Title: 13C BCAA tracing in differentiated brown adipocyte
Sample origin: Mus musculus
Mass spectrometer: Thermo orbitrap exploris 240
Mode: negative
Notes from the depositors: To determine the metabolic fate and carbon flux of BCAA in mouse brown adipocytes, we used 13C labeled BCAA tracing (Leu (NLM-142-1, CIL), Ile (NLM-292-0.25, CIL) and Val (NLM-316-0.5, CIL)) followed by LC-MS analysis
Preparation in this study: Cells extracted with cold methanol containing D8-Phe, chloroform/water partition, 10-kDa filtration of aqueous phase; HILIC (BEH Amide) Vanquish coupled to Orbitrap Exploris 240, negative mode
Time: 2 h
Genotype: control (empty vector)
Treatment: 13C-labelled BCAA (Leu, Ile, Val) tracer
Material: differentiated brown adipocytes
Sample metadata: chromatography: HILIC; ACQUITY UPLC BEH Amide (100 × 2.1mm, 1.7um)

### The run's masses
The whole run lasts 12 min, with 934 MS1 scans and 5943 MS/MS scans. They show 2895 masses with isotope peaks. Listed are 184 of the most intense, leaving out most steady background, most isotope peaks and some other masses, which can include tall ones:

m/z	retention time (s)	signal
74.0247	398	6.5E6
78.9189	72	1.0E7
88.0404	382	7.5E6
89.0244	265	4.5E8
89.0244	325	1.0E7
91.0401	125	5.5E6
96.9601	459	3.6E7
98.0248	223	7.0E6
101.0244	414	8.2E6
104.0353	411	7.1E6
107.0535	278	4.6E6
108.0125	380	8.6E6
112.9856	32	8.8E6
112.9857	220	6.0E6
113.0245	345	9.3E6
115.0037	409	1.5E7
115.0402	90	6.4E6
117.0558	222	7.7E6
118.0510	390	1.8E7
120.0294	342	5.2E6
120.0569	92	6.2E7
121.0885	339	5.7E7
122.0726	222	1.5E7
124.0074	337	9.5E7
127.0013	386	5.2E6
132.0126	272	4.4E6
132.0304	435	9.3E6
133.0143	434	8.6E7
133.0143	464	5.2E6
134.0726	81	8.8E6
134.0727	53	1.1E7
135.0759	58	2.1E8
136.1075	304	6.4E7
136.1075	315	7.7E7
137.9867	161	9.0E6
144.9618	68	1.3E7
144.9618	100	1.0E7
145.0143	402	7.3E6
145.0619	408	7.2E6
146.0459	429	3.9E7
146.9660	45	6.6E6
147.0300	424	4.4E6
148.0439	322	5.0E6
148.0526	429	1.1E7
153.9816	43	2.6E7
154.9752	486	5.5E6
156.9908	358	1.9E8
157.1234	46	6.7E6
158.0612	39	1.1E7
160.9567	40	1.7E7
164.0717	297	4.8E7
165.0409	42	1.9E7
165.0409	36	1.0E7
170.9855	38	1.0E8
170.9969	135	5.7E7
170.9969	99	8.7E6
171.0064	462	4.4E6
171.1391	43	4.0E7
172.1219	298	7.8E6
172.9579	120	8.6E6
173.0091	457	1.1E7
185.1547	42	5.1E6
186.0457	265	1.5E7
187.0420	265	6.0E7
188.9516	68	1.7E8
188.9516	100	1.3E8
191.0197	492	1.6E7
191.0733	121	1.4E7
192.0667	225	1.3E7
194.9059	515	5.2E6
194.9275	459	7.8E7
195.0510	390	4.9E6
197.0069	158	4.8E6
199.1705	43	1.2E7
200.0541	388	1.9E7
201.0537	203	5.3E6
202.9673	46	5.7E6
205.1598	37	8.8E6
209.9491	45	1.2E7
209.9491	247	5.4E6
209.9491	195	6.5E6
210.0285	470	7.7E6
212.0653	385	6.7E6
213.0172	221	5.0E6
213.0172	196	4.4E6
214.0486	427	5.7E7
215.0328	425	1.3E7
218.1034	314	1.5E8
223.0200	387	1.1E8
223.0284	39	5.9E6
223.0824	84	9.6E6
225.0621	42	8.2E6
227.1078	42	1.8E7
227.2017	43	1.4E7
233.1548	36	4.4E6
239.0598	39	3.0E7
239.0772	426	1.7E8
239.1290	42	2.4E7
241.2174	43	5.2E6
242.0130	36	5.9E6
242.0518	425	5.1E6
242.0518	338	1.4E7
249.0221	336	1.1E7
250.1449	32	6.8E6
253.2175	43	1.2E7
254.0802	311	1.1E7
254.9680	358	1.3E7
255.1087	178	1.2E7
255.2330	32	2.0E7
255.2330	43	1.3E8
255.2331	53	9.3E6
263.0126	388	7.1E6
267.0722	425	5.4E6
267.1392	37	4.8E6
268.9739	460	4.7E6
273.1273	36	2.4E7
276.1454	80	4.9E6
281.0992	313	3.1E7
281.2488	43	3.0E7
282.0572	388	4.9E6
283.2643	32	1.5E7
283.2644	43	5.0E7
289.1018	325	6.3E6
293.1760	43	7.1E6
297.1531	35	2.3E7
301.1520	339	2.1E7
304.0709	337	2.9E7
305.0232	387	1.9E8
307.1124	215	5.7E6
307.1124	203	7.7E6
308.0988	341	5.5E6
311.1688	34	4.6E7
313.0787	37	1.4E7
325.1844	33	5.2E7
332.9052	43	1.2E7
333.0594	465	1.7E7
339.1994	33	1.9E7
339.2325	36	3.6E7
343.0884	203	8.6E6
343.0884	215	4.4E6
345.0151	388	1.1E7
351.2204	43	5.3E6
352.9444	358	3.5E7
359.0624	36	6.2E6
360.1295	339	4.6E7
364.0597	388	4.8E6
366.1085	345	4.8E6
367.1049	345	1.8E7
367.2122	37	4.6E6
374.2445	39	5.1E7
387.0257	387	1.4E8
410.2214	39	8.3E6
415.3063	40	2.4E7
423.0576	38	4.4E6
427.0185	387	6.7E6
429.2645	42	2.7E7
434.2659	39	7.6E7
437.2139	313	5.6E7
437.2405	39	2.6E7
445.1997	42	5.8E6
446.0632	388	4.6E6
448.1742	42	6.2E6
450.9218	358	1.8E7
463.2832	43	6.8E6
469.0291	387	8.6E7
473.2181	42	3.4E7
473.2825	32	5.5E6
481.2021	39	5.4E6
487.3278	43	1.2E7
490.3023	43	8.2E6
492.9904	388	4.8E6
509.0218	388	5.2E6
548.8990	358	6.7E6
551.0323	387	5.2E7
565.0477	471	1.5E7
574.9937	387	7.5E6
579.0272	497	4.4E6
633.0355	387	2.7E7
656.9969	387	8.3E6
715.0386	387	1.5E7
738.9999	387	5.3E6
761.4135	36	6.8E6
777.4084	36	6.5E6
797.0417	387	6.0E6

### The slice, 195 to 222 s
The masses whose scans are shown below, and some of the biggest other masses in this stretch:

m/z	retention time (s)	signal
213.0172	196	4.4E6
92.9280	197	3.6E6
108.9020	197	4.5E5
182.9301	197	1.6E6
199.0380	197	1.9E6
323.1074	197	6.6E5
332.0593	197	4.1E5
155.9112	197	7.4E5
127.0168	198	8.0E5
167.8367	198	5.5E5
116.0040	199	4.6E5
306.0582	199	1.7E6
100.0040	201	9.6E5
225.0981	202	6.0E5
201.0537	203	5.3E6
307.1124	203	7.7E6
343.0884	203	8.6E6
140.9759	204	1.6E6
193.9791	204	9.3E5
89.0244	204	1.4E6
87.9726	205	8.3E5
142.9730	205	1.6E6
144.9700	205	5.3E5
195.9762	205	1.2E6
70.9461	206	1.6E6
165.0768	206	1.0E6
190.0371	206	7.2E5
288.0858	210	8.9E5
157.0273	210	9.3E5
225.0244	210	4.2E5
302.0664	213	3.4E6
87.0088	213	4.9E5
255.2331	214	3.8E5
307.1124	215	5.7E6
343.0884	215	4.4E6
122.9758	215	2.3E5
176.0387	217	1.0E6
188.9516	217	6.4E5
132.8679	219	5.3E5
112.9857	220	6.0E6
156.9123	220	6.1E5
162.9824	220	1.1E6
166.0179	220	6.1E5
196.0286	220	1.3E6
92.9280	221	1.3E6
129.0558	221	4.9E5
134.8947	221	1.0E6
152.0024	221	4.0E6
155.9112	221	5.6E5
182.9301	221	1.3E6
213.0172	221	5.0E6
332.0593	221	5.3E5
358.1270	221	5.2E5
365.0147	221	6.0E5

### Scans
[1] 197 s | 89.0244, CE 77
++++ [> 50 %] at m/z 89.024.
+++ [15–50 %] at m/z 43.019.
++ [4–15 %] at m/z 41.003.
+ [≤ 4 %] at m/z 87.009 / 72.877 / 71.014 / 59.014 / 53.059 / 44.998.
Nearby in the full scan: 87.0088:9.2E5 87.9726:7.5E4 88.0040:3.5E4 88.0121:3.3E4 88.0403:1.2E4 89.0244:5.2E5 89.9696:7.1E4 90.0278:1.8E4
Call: Composition C3H5O3-; not identified further. May be an in-source fragment.
Peak formulas, by exact mass: 89.024 = precursor; 71.014 = C3H3O2- (H2O lost); 59.014 = C2H3O2- (CH2O lost); 44.998 = CHO2- (C2H4O lost); 43.019 = C2H3O- (CH2O2 lost); 41.003 = C2HO- (CH4O2 lost)

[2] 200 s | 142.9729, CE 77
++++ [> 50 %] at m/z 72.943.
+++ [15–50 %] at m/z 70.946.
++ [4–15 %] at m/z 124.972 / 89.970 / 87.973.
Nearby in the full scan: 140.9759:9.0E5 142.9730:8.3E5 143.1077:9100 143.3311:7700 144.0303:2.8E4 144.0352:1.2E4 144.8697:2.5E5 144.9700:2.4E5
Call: Reads as inorganic or metal-containing ion.

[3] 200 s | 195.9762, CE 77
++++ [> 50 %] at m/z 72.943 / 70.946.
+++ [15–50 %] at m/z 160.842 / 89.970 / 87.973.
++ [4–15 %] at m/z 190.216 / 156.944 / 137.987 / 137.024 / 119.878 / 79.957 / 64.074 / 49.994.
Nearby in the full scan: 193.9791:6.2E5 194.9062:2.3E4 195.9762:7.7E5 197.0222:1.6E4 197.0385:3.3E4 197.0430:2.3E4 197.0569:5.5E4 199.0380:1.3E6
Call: Reads as inorganic or metal-containing ion.

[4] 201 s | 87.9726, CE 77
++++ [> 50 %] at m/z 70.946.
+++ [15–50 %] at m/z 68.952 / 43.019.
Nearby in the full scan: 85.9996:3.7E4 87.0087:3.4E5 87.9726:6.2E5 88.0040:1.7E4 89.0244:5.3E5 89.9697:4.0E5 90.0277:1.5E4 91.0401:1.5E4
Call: Reads as inorganic or metal-containing ion. A better scan would help confirm this.

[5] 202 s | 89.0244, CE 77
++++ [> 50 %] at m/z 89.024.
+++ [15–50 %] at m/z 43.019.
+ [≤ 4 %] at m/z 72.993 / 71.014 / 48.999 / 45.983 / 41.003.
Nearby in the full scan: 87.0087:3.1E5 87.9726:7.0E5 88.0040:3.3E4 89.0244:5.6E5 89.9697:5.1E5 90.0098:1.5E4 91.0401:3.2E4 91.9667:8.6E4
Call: Composition C3H5O3-; not identified further. May be an in-source fragment.
Peak formulas, by exact mass: 89.024 = precursor; 72.993 = C2HO3- (CH4 lost); 71.014 = C3H3O2- (H2O lost); 43.019 = C2H3O- (CH2O2 lost); 41.003 = C2HO- (CH4O2 lost)

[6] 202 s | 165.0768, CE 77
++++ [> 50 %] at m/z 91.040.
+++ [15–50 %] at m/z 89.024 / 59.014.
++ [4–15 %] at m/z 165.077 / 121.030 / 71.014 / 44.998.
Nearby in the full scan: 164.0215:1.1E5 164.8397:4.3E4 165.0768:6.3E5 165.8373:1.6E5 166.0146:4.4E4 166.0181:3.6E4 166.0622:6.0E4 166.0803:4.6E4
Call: Composition C6H13O5-; not identified further.
Peak formulas, by exact mass: 165.077 = precursor; 91.040 = C3H7O3- (C3H6O2 lost); 89.024 = C3H5O3- (C3H8O2 lost); 71.014 = C3H3O2-; 59.014 = C2H3O2-; 44.998 = CHO2-

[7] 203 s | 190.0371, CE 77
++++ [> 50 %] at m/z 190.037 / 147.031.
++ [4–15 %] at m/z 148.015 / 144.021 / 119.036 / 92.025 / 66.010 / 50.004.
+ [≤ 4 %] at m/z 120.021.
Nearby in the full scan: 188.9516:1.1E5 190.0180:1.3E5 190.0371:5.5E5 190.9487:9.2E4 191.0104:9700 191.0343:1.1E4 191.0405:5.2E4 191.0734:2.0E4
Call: C7H4N5O2-; most likely C7H5N5O2 as [M-H]-. No structure assigned. Likely class: Pteridines and derivatives.
Possible structures for C7H5N5O2 [M-H]- (probability): 2-amino-4-oxo-1H-pteridine-6-carbaldehyde, Nc1nc(=O)c2nc(C=O)cnc2[nH]1: 0.35; 7-amino-8H-pyrazino[2,3-e][1,3]diazepine-5,9-dione, Nc1nc(=O)c2nccnc2c(=O)[nH]1: 0.09; ADG, NC(=O)C1=C2C(=O)N=C(N)N=C2N=C1: 0.04; 2-amino-7-methylpteridine-4,6-dione, CC1=NC2=NC(N)=NC(=O)C2=NC1=O: 0.04; none of these: 0.48
Peak formulas, by exact mass: 190.037 = precursor; 119.036 = C5H3N4- (C2HNO2 lost); 92.025 = C4H2N3- (C3H2N2O2 lost); 50.004 = C3N-

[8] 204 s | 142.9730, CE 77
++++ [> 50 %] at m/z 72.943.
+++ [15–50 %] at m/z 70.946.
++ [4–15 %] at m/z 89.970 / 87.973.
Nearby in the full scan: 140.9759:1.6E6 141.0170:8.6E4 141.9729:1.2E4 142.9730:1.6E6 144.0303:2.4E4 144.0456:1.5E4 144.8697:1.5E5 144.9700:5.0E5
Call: Reads as inorganic or metal-containing ion.

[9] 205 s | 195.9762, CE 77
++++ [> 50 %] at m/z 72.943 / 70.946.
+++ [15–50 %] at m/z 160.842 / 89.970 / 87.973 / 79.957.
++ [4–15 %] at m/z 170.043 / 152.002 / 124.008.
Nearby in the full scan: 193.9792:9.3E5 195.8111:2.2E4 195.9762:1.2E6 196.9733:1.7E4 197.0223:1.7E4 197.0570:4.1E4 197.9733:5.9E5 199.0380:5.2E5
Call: Reads as inorganic or metal-containing ion.

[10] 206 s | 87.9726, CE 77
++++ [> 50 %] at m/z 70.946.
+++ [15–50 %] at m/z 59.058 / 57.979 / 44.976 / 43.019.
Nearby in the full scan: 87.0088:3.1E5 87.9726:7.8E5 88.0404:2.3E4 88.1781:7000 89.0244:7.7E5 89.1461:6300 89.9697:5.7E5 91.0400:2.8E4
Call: Reads as inorganic or metal-containing ion.

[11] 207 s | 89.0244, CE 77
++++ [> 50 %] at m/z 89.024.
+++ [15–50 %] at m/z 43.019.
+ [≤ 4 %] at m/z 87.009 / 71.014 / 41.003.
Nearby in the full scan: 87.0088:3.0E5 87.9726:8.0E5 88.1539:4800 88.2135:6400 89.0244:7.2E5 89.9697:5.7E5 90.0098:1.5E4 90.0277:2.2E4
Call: Composition C3H5O3-; not identified further. May be an in-source fragment.
Peak formulas, by exact mass: 89.024 = precursor; 71.014 = C3H3O2- (H2O lost); 43.019 = C2H3O- (CH2O2 lost); 41.003 = C2HO- (CH4O2 lost)

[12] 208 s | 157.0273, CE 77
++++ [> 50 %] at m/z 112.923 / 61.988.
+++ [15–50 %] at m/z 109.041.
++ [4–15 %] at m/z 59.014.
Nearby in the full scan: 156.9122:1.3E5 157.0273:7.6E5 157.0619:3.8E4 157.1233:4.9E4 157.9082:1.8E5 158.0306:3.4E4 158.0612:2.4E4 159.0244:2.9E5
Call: Reads as inorganic or metal-containing ion. A better scan would help confirm this.

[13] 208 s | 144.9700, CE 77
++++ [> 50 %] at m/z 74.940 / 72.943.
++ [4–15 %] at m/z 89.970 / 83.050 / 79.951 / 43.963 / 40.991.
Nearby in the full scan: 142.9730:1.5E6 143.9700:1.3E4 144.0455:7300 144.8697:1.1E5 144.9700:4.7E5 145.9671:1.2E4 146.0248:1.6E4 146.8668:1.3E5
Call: Reads as inorganic or metal-containing ion.

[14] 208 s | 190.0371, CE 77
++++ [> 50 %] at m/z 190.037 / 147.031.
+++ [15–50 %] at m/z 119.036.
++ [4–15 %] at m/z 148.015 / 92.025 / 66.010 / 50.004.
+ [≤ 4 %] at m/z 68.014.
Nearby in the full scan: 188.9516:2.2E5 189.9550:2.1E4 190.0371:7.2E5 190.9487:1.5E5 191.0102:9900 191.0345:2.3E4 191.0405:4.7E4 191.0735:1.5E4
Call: C7H4N5O2-; most likely C7H5N5O2 as [M-H]-. No structure assigned. Likely class: Pteridines and derivatives.
Possible structures for C7H5N5O2 [M-H]- (probability): 2-amino-4-oxo-1H-pteridine-6-carbaldehyde, Nc1nc(=O)c2nc(C=O)cnc2[nH]1: 0.35; 7-amino-8H-pyrazino[2,3-e][1,3]diazepine-5,9-dione, Nc1nc(=O)c2nccnc2c(=O)[nH]1: 0.09; ADG, NC(=O)C1=C2C(=O)N=C(N)N=C2N=C1: 0.04; 2-amino-7-methylpteridine-4,6-dione, CC1=NC2=NC(N)=NC(=O)C2=NC1=O: 0.04; none of these: 0.48
Peak formulas, by exact mass: 190.037 = precursor; 119.036 = C5H3N4- (C2HNO2 lost); 92.025 = C4H2N3- (C3H2N2O2 lost); 68.014 = C3H2NO-; 50.004 = C3N-

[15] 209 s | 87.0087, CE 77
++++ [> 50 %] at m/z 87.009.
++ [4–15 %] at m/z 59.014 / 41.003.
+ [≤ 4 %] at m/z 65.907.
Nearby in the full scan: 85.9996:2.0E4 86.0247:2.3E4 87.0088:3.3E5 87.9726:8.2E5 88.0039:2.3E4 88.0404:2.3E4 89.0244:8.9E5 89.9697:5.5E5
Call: Composition C3H3O3-; not identified further.
Peak formulas, by exact mass: 87.009 = precursor; 59.014 = C2H3O2- (CO lost); 41.003 = C2HO- (CH2O2 lost)

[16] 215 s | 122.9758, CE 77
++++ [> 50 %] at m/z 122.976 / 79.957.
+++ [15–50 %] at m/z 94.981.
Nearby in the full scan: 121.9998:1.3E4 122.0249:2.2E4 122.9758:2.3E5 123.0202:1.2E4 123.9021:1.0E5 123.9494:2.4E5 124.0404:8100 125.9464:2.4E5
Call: C2H3O4S-; most likely C2H4O4S as [M-H]-. No structure assigned. Likely class: Organic sulfonic acids and derivatives.
Possible structures for C2H4O4S [M-H]- (probability): Sulfoacetaldehyde, O=CCS(=O)(=O)O: 0.48; oxirane-2-sulfonic acid, O=S(=O)(O)C1CO1: 0.04; none of these: 0.48
Peak formulas, by exact mass: 122.976 = precursor; 94.981 = CH3O3S- (CO lost)

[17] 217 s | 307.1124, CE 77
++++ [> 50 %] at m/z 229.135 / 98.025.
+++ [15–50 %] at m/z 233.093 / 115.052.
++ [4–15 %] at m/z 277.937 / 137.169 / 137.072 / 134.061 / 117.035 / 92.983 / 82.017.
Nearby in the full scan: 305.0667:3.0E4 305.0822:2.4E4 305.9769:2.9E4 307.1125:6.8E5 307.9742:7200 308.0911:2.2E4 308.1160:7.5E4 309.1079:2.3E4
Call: Composition C15H19N2O3S-; not identified further. Likely class: Carboxylic acids and derivatives.
Peak formulas, by exact mass: 233.093 = C12H13N2O3- (C3H6S lost); 229.135 = C14H17N2O- (CH2O2S lost); 137.072 = C7H9N2O-; 134.061 = C8H8NO-; 117.035 = C8H5O-; 115.052 = C4H7N2O2-; 98.025 = C4H4NO2-

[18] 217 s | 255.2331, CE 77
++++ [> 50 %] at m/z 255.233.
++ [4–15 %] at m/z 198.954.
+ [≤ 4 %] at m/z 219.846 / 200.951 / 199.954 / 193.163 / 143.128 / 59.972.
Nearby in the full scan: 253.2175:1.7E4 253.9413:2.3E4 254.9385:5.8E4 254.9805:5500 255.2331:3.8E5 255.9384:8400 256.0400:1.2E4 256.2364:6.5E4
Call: Best ion formula, uncertain: C16H31O2-. A better scan would help confirm this.

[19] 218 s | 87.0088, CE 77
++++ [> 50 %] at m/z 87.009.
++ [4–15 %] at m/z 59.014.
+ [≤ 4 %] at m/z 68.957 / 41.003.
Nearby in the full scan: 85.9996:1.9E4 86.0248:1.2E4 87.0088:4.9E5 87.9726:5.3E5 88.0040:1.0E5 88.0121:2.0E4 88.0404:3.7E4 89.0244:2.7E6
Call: Composition C3H3O3-; not identified further.
Peak formulas, by exact mass: 87.009 = precursor; 59.014 = C2H3O2- (CO lost); 41.003 = C2HO- (CH2O2 lost)

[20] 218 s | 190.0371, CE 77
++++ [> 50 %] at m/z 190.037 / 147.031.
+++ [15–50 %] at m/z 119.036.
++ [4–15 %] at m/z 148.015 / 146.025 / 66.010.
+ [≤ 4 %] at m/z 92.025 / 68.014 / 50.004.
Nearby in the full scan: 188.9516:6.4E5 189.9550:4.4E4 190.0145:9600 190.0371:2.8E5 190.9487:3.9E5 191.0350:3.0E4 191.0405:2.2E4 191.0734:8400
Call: C7H4N5O2-; most likely C7H5N5O2 as [M-H]-. No structure assigned. Likely class: Pteridines and derivatives.
Possible structures for C7H5N5O2 [M-H]- (probability): 2-amino-4-oxo-1H-pteridine-6-carbaldehyde, Nc1nc(=O)c2nc(C=O)cnc2[nH]1: 0.35; 7-amino-8H-pyrazino[2,3-e][1,3]diazepine-5,9-dione, Nc1nc(=O)c2nccnc2c(=O)[nH]1: 0.09; ADG, NC(=O)C1=C2C(=O)N=C(N)N=C2N=C1: 0.04; 2-amino-7-methylpteridine-4,6-dione, CC1=NC2=NC(N)=NC(=O)C2=NC1=O: 0.04; none of these: 0.48
Peak formulas, by exact mass: 190.037 = precursor; 119.036 = C5H3N4- (C2HNO2 lost); 92.025 = C4H2N3- (C3H2N2O2 lost); 50.004 = C3N-

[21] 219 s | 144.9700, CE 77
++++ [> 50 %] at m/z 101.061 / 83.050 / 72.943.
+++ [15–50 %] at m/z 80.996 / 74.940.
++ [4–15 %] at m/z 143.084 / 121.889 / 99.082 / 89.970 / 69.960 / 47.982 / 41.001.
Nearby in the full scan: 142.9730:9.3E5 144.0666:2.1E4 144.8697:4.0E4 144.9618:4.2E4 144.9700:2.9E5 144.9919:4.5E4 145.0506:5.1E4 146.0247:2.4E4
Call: Reads as inorganic or metal-containing ion. A better scan would help confirm this.

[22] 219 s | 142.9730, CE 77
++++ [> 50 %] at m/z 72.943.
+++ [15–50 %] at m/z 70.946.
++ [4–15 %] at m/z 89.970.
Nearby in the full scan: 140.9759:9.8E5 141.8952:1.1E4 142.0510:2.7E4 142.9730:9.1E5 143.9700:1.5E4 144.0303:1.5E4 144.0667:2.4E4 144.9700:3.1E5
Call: Reads as inorganic or metal-containing ion.

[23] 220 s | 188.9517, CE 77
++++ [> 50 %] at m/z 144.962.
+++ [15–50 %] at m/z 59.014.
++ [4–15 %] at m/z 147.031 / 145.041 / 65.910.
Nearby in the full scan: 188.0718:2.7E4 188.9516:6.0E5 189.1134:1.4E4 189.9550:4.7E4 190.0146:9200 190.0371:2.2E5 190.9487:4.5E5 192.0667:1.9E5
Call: C7H3Cl2O2-; most likely C7H4Cl2O2 as [M-H]-. No structure assigned. Likely class: Benzene and substituted derivatives.
Possible structures for C7H4Cl2O2 [M-H]- (probability): 2,4-Dichlorobenzoic acid, O=C(O)c1ccc(Cl)cc1Cl: 0.48; 2,6-dichlorobenzoic acid, O=C(O)c1c(Cl)cccc1Cl: 0.14; 2,5-dichlorobenzoic acid, O=C(O)c1cc(Cl)ccc1Cl: 0.11; 2,3-dichlorobenzoic acid, O=C(O)c1cccc(Cl)c1Cl: 0.05; 3,4-dichlorobenzoic acid, O=C(O)c1ccc(Cl)c(Cl)c1: 0.04; none of these: 0.18
Peak formulas, by exact mass: 144.962 = C6H3Cl2- (CO2 lost)

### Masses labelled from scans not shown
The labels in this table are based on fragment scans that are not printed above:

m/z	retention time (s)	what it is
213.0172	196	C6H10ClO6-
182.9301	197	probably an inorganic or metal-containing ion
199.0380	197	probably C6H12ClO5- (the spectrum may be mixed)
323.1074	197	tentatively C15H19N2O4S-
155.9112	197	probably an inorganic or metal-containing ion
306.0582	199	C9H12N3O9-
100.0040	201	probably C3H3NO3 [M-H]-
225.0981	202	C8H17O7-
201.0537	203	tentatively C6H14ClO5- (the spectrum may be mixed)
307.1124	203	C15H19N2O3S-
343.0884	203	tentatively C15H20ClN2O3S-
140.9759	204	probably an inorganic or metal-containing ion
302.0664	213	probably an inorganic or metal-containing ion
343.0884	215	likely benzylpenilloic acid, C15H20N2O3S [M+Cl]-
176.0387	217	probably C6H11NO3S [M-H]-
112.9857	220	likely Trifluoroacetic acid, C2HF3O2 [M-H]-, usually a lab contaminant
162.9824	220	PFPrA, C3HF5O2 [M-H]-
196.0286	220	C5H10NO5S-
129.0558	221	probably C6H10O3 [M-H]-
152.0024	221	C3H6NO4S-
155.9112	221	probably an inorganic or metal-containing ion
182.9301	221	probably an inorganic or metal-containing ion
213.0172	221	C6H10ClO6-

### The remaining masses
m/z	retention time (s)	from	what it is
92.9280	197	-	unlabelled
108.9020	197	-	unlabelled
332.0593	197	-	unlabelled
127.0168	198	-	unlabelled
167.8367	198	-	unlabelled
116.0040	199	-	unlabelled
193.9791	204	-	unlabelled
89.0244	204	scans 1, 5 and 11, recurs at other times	C3H5O3- (perhaps background, or a peak's tail)
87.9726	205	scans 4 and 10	probably an inorganic or metal-containing ion
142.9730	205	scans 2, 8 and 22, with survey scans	probably an isotope peak of 140.9759
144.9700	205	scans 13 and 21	probably an inorganic or metal-containing ion
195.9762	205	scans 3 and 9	probably an inorganic or metal-containing ion
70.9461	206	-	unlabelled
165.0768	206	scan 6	C6H13O5-
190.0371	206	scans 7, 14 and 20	probably C7H5N5O2 [M-H]-
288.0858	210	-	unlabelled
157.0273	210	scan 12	probably an inorganic or metal-containing ion
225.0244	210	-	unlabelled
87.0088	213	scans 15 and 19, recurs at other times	C3H3O3- (perhaps background, or a peak's tail)
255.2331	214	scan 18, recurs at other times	tentatively C16H31O2- (perhaps background, or a peak's tail)
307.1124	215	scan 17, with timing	probably [M-H]- of the molecule that gives 343.0884 (likely benzylpenilloic acid)
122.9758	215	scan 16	probably C2H4O4S [M-H]-
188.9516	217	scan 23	probably C7H4Cl2O2 [M-H]-
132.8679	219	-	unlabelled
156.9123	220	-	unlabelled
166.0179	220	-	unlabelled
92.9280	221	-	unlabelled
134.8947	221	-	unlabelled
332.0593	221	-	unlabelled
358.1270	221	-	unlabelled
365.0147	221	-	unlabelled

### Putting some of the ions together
- At 215 s, 2 masses probably come from one molecule, likely benzylpenilloic acid (C15H20N2O3S): 343.0884 [M+Cl]- and 307.1124 [M-H]-.